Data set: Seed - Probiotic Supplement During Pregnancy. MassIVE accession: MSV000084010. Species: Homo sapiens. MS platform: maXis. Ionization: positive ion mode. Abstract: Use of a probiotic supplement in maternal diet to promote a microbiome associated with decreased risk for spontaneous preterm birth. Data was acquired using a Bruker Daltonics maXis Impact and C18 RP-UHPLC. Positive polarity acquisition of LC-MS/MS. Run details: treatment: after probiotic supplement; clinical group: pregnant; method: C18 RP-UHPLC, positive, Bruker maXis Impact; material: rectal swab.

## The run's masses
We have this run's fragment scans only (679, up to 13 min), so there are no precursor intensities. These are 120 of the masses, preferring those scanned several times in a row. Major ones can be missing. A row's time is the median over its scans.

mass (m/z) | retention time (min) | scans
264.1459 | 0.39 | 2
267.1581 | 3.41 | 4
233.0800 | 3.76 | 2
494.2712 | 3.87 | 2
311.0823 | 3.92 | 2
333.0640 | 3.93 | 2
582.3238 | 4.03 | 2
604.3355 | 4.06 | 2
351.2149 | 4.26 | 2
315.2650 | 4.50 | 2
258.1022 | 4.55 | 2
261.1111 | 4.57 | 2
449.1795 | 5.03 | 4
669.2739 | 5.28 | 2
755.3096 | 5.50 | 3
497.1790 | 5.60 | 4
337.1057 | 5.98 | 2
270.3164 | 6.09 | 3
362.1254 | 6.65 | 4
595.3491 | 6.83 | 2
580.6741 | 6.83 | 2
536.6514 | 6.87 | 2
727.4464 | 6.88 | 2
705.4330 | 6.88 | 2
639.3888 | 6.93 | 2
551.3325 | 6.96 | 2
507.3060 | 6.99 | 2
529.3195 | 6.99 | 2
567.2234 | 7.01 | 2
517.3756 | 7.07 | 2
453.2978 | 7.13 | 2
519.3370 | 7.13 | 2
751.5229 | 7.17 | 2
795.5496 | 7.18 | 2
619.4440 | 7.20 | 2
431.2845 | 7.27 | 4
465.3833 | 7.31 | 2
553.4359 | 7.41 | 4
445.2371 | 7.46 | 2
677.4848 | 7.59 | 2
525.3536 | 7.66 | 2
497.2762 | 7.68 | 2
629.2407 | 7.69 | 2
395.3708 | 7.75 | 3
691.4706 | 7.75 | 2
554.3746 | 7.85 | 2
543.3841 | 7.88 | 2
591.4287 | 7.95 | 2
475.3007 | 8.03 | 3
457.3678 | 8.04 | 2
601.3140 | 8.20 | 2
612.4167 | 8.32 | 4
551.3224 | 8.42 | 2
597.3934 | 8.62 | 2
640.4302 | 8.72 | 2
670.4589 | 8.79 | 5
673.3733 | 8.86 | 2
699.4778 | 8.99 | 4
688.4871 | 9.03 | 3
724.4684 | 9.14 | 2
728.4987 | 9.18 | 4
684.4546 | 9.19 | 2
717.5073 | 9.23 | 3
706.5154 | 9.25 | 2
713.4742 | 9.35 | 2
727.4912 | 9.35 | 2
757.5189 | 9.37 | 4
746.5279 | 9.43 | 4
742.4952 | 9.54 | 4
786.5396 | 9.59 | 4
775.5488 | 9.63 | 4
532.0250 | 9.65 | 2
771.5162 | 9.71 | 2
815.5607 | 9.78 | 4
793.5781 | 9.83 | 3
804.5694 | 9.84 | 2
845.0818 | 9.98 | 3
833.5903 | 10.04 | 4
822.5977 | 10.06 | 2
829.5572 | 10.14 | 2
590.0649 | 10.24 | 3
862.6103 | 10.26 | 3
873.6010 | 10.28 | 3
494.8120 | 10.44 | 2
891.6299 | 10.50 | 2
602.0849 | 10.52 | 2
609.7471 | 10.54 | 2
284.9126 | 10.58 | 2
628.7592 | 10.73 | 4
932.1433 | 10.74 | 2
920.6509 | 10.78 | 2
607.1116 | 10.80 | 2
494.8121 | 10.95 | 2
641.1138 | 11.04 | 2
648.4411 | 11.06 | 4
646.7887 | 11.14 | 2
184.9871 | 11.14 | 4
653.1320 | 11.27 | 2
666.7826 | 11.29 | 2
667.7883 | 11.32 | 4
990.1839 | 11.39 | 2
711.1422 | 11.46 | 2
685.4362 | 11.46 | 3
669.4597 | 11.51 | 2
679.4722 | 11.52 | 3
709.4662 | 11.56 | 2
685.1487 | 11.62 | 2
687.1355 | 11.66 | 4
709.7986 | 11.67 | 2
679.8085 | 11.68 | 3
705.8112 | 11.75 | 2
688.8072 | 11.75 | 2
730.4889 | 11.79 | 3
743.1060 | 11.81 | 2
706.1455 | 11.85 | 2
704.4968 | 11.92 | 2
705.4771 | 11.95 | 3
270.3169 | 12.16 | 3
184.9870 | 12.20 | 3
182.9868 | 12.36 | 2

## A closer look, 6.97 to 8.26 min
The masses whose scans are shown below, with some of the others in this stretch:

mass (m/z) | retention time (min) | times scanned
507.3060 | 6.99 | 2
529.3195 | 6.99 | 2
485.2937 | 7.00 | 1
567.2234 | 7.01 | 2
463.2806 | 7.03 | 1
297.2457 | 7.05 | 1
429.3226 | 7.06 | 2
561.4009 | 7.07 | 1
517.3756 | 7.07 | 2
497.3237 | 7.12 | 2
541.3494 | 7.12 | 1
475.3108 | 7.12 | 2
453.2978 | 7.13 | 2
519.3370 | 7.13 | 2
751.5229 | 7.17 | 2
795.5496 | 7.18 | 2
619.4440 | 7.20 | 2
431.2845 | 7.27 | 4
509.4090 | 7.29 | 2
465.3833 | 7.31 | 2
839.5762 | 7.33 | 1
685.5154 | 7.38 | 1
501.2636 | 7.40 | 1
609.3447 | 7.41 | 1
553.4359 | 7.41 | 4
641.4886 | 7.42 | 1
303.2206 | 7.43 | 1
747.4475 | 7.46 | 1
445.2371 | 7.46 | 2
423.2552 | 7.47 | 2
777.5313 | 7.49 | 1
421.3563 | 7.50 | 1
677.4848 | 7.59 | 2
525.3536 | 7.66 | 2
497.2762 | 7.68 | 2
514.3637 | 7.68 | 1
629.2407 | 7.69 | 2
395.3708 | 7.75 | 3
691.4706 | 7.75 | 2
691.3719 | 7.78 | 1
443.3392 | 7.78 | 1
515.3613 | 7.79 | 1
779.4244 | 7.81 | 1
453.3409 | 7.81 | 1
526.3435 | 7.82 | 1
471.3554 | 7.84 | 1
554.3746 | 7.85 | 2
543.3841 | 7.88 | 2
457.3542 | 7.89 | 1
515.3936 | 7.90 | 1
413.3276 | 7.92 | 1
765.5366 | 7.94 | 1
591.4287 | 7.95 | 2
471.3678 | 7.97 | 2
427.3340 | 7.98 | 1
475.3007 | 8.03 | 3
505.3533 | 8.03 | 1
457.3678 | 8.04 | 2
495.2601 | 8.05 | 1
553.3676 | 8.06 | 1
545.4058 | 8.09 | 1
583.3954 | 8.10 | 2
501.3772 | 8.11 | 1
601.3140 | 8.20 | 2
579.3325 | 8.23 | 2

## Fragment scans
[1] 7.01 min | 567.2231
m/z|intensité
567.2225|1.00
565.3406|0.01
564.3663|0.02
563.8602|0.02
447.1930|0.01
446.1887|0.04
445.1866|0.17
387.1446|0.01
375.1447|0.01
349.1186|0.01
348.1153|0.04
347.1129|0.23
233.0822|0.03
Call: Tentative composition C29H36NaO10+. This scan alone may not settle the call.
Fragment ions:
233.0822 C13H13O4+
567.2225 C29H36NaO10+ (precursor)

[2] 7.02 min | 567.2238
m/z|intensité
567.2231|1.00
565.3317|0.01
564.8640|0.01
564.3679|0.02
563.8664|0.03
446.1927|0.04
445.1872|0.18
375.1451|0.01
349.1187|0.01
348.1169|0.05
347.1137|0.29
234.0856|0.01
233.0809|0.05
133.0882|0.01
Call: Tentative composition C29H36NaO10+. This scan alone may not settle the call.

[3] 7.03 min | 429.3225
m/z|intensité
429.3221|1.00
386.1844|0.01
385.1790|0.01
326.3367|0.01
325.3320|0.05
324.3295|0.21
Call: Tentative composition C24H45O6+. This scan alone may not settle the call.

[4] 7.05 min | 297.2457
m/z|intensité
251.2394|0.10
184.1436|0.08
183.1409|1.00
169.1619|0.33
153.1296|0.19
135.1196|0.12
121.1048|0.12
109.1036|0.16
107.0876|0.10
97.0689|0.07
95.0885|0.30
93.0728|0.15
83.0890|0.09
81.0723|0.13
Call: Tentative composition C18H33O3+. This scan alone may not settle the call. Some main peaks are unassigned, so the spectrum may be mixed.

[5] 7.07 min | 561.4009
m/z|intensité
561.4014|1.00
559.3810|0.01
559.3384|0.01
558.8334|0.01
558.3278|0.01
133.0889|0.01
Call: Tentative composition C28H58NaO9+. This scan alone may not settle the call.

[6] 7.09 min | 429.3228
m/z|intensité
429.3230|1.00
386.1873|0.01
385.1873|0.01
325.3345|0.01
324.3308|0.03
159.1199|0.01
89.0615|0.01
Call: Tentative composition C24H45O6+. This scan alone may not settle the call.

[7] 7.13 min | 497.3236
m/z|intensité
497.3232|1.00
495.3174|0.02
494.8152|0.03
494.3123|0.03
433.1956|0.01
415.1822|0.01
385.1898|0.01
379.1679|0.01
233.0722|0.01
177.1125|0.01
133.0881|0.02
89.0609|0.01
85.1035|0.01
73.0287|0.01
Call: By mass alone: 89.0609 C4H9O2+, 73.0287 C3H5O2+. Commonly read as 89.0609 (polyethylene glycol unit), though other structures fit.

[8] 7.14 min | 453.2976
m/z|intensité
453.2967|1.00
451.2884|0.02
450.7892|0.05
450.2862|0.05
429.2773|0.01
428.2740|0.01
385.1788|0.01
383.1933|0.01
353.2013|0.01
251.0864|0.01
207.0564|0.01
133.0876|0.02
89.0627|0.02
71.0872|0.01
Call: By mass alone: 71.0872 C5H11+.

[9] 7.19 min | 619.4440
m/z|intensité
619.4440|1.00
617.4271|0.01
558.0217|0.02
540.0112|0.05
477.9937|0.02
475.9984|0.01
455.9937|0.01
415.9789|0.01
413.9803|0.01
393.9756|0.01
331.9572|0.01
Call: Tentative composition C31H64NaO10+. Another ion of the same compound would help confirm this.

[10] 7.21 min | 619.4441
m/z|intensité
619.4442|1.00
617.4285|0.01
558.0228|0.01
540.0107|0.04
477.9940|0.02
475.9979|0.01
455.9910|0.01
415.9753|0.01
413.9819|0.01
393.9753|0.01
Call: Tentative composition C31H64NaO10+. Another ion of the same compound would help confirm this.

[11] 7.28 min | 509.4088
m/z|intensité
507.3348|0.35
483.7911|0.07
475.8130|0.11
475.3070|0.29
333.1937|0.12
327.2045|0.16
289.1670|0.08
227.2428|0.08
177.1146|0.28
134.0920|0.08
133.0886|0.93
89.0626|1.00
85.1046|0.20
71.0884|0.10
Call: Tentative composition C27H57O8+. This scan alone may not settle the call. Some main peaks are unassigned, so the spectrum may be mixed.

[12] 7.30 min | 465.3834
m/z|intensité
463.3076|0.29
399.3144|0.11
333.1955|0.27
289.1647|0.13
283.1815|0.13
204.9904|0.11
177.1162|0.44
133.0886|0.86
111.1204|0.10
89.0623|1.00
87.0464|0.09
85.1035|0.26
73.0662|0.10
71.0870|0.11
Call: Tentative composition C25H53O7+. This scan alone may not settle the call. Some main peaks are unassigned, so the spectrum may be mixed.

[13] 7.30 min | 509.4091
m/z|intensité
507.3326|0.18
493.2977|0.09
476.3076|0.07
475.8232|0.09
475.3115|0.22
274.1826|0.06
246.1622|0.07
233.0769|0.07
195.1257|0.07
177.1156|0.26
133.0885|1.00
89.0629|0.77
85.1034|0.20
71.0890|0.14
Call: Tentative composition C27H57O8+. This scan alone may not settle the call. Some main peaks are unassigned, so the spectrum may be mixed.

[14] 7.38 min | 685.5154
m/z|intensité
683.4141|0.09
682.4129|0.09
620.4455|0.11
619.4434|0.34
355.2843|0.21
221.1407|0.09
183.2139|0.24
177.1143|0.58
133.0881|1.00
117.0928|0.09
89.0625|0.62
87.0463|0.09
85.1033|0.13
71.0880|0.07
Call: By mass alone: 117.0928 C6H13O2+.

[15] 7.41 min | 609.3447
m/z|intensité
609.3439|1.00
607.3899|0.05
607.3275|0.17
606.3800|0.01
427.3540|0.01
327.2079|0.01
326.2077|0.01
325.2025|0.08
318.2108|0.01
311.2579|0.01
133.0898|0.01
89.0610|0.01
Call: Tentative composition C34H50NaO8+.

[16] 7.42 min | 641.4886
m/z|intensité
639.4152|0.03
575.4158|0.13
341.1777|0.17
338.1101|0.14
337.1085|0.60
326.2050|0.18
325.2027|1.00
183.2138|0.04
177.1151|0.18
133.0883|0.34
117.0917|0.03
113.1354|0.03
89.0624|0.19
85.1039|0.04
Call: Composition C33H69O11+; not identified further. This scan alone may not settle the call.

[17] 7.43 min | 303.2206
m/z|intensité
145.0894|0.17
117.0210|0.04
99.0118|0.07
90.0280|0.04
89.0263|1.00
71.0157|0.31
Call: Tentative composition C16H31O5+. This scan alone may not settle the call. Some main peaks are unassigned, so the spectrum may be mixed.

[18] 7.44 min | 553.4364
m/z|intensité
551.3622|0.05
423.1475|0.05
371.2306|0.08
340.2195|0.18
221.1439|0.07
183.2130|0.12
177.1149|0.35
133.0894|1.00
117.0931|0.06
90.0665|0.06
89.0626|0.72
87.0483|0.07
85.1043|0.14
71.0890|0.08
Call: Tentative composition C29H61O9+. This scan alone may not settle the call. Some main peaks are unassigned, so the spectrum may be mixed.

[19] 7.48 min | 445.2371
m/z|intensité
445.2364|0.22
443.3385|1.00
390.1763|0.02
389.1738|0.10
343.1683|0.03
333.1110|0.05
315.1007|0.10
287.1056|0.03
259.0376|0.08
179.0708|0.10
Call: Tentative composition C20H39NaO7P+. This scan alone may not settle the call. Some main peaks are unassigned, so the spectrum may be mixed.

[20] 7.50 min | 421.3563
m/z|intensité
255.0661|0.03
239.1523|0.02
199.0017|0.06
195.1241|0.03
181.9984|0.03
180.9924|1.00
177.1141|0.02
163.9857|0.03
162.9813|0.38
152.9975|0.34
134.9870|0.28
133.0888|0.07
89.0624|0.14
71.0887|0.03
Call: Tentative composition C23H49O6+. Some main peaks are unassigned, so the spectrum may be mixed.

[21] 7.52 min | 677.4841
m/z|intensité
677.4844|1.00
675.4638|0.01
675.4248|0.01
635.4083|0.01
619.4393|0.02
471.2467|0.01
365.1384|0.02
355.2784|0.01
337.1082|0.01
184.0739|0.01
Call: Tentative composition C35H70N2O8P+. This scan alone may not settle the call.

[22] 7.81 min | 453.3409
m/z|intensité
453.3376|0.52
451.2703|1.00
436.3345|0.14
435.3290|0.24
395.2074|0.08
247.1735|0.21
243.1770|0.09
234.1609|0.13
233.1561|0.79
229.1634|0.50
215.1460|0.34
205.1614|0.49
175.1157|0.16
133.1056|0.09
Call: Composition C30H45O3+; not identified further.

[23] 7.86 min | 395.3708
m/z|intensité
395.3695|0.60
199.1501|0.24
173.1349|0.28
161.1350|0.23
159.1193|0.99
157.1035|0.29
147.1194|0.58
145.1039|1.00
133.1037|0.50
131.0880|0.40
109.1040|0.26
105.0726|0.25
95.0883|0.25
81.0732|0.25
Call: Tentative composition C29H47+. This scan alone may not settle the call. Some main peaks are unassigned, so the spectrum may be mixed.

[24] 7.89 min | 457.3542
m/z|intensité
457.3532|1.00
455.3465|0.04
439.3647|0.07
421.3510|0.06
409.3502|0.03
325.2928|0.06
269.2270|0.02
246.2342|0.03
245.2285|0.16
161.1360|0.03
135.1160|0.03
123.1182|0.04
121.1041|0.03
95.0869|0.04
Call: Precursor loses CH4S to 409.3502. By mass alone: 123.1182 C9H15+, 95.0869 C7H11+.

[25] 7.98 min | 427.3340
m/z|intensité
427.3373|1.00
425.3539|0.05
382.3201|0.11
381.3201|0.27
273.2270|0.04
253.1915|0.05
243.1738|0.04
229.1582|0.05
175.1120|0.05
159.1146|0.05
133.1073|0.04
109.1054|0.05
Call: Formula candidates: C27H43N2O2+ 0.34.

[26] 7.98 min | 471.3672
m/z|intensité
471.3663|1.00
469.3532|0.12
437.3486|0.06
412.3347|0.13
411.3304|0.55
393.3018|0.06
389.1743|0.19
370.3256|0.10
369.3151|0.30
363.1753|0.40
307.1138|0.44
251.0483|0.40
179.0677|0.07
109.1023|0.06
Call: By mass alone: 109.1023 C8H13+.

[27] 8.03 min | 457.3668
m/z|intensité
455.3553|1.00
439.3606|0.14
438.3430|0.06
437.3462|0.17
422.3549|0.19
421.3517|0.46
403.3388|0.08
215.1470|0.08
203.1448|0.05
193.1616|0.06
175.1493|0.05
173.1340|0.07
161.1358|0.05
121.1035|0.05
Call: Tentative composition C30H49O3+. This scan alone may not settle the call.

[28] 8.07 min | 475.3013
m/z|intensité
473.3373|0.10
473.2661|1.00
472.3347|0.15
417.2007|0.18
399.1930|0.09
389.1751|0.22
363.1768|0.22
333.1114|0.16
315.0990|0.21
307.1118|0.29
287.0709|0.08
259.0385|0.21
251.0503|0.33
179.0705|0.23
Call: Composition C28H44O4P+; not identified further. This scan alone may not settle the call. Some main peaks are unassigned, so the spectrum may be mixed.

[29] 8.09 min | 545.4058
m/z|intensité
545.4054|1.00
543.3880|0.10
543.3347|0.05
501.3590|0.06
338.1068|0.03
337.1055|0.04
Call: Tentative composition C30H57O8+.

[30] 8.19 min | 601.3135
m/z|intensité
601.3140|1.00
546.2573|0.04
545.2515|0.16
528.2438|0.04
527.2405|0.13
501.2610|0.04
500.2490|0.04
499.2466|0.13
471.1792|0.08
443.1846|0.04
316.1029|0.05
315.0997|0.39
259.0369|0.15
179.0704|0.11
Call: C28H51NaO10P+; most likely C28H51O10P as [M+Na]+. No structure assigned. This scan alone may not settle the call.
Fragment ions:
179.0704 C10H11O3+
471.1792 C20H33NaO9P+
527.2405 C24H41NaO9P+
545.2515 C24H43NaO10P+
601.3140 C28H51NaO10P+ (precursor)

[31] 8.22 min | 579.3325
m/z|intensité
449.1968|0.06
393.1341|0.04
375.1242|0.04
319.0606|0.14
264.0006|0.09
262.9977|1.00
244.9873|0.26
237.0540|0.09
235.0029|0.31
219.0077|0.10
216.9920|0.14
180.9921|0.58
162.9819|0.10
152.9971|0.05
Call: Appears at about the same time as scan 30, and the two masses fit one molecule, C28H51O10P, as [M+Na]+ there and [M+H]+ here. The ion is then C28H52O10P+.

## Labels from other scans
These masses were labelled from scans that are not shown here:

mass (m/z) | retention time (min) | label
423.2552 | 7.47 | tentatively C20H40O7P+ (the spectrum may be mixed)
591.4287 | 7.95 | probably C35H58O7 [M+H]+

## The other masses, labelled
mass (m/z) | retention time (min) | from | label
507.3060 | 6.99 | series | probably an ethoxylated polymer, in a series with steps of C2H4O
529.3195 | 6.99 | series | probably an ethoxylated polymer, in a series with steps of C2H4O
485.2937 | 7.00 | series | probably an ethoxylated polymer, in a series with steps of C2H4O
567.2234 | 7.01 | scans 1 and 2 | tentatively C29H36NaO10+
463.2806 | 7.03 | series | probably an ethoxylated polymer, in a series with steps of C2H4O
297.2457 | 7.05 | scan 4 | tentatively C18H33O3+ (the spectrum may be mixed)
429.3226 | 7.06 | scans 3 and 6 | tentatively C24H45O6+
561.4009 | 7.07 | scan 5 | tentatively C28H58NaO9+
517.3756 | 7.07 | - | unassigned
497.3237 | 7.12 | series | probably an ethoxylated polymer, in a series with steps of C2H4O
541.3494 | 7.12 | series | probably an ethoxylated polymer, in a series with steps of C2H4O
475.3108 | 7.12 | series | probably an ethoxylated polymer, in a series with steps of C2H4O
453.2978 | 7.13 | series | probably an ethoxylated polymer, in a series with steps of C2H4O
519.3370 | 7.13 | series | probably an ethoxylated polymer, in a series with steps of C2H4O
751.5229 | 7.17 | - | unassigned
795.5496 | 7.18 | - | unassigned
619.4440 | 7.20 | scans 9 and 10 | tentatively C31H64NaO10+
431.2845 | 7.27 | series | probably an ethoxylated polymer, in a series with steps of C2H4O
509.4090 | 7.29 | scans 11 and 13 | tentatively C27H57O8+ (the spectrum may be mixed)
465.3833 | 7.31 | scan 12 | tentatively C25H53O7+ (the spectrum may be mixed)
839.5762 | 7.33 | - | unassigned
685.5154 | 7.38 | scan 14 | unassigned
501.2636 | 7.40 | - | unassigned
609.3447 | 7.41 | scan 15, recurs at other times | tentatively C34H50NaO8+ (perhaps background, or a peak's tail)
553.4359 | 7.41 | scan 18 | tentatively C29H61O9+ (the spectrum may be mixed)
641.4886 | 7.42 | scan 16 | probably C33H69O11+
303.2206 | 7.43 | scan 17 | tentatively C16H31O5+ (the spectrum may be mixed)
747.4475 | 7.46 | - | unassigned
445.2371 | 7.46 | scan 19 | tentatively C20H39NaO7P+ (the spectrum may be mixed)
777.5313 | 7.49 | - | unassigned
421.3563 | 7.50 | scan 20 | tentatively C23H49O6+ (the spectrum may be mixed)
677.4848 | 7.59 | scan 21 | tentatively C35H70N2O8P+
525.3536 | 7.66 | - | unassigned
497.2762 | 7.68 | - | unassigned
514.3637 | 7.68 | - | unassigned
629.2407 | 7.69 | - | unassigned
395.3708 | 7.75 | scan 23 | tentatively C29H47+ (the spectrum may be mixed)
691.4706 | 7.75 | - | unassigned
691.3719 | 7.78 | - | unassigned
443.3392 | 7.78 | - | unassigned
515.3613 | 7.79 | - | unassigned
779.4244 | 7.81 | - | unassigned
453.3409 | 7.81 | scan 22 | probably C30H45O3+
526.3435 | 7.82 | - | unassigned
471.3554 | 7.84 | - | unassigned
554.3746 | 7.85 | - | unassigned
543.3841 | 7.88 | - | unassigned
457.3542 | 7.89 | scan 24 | unassigned
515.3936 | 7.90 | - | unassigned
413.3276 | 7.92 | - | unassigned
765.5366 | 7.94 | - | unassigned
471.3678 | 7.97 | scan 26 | unassigned
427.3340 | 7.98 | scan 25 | unassigned
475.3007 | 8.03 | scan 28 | probably C28H44O4P+ (the spectrum may be mixed)
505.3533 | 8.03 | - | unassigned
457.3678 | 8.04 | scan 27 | tentatively C30H49O3+
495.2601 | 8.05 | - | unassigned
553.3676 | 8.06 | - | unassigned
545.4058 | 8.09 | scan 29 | tentatively C30H57O8+
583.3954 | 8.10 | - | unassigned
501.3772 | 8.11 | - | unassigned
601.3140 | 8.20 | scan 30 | probably C28H51O10P [M+Na]+
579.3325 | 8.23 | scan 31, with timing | probably [M+H]+ of the molecule that gives 601.3140 (C28H51O10P)

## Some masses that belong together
- At 8.20 min, 2 masses probably come from one molecule, C28H51O10P: 601.3140 [M+Na]+ and 579.3325 [M+H]+.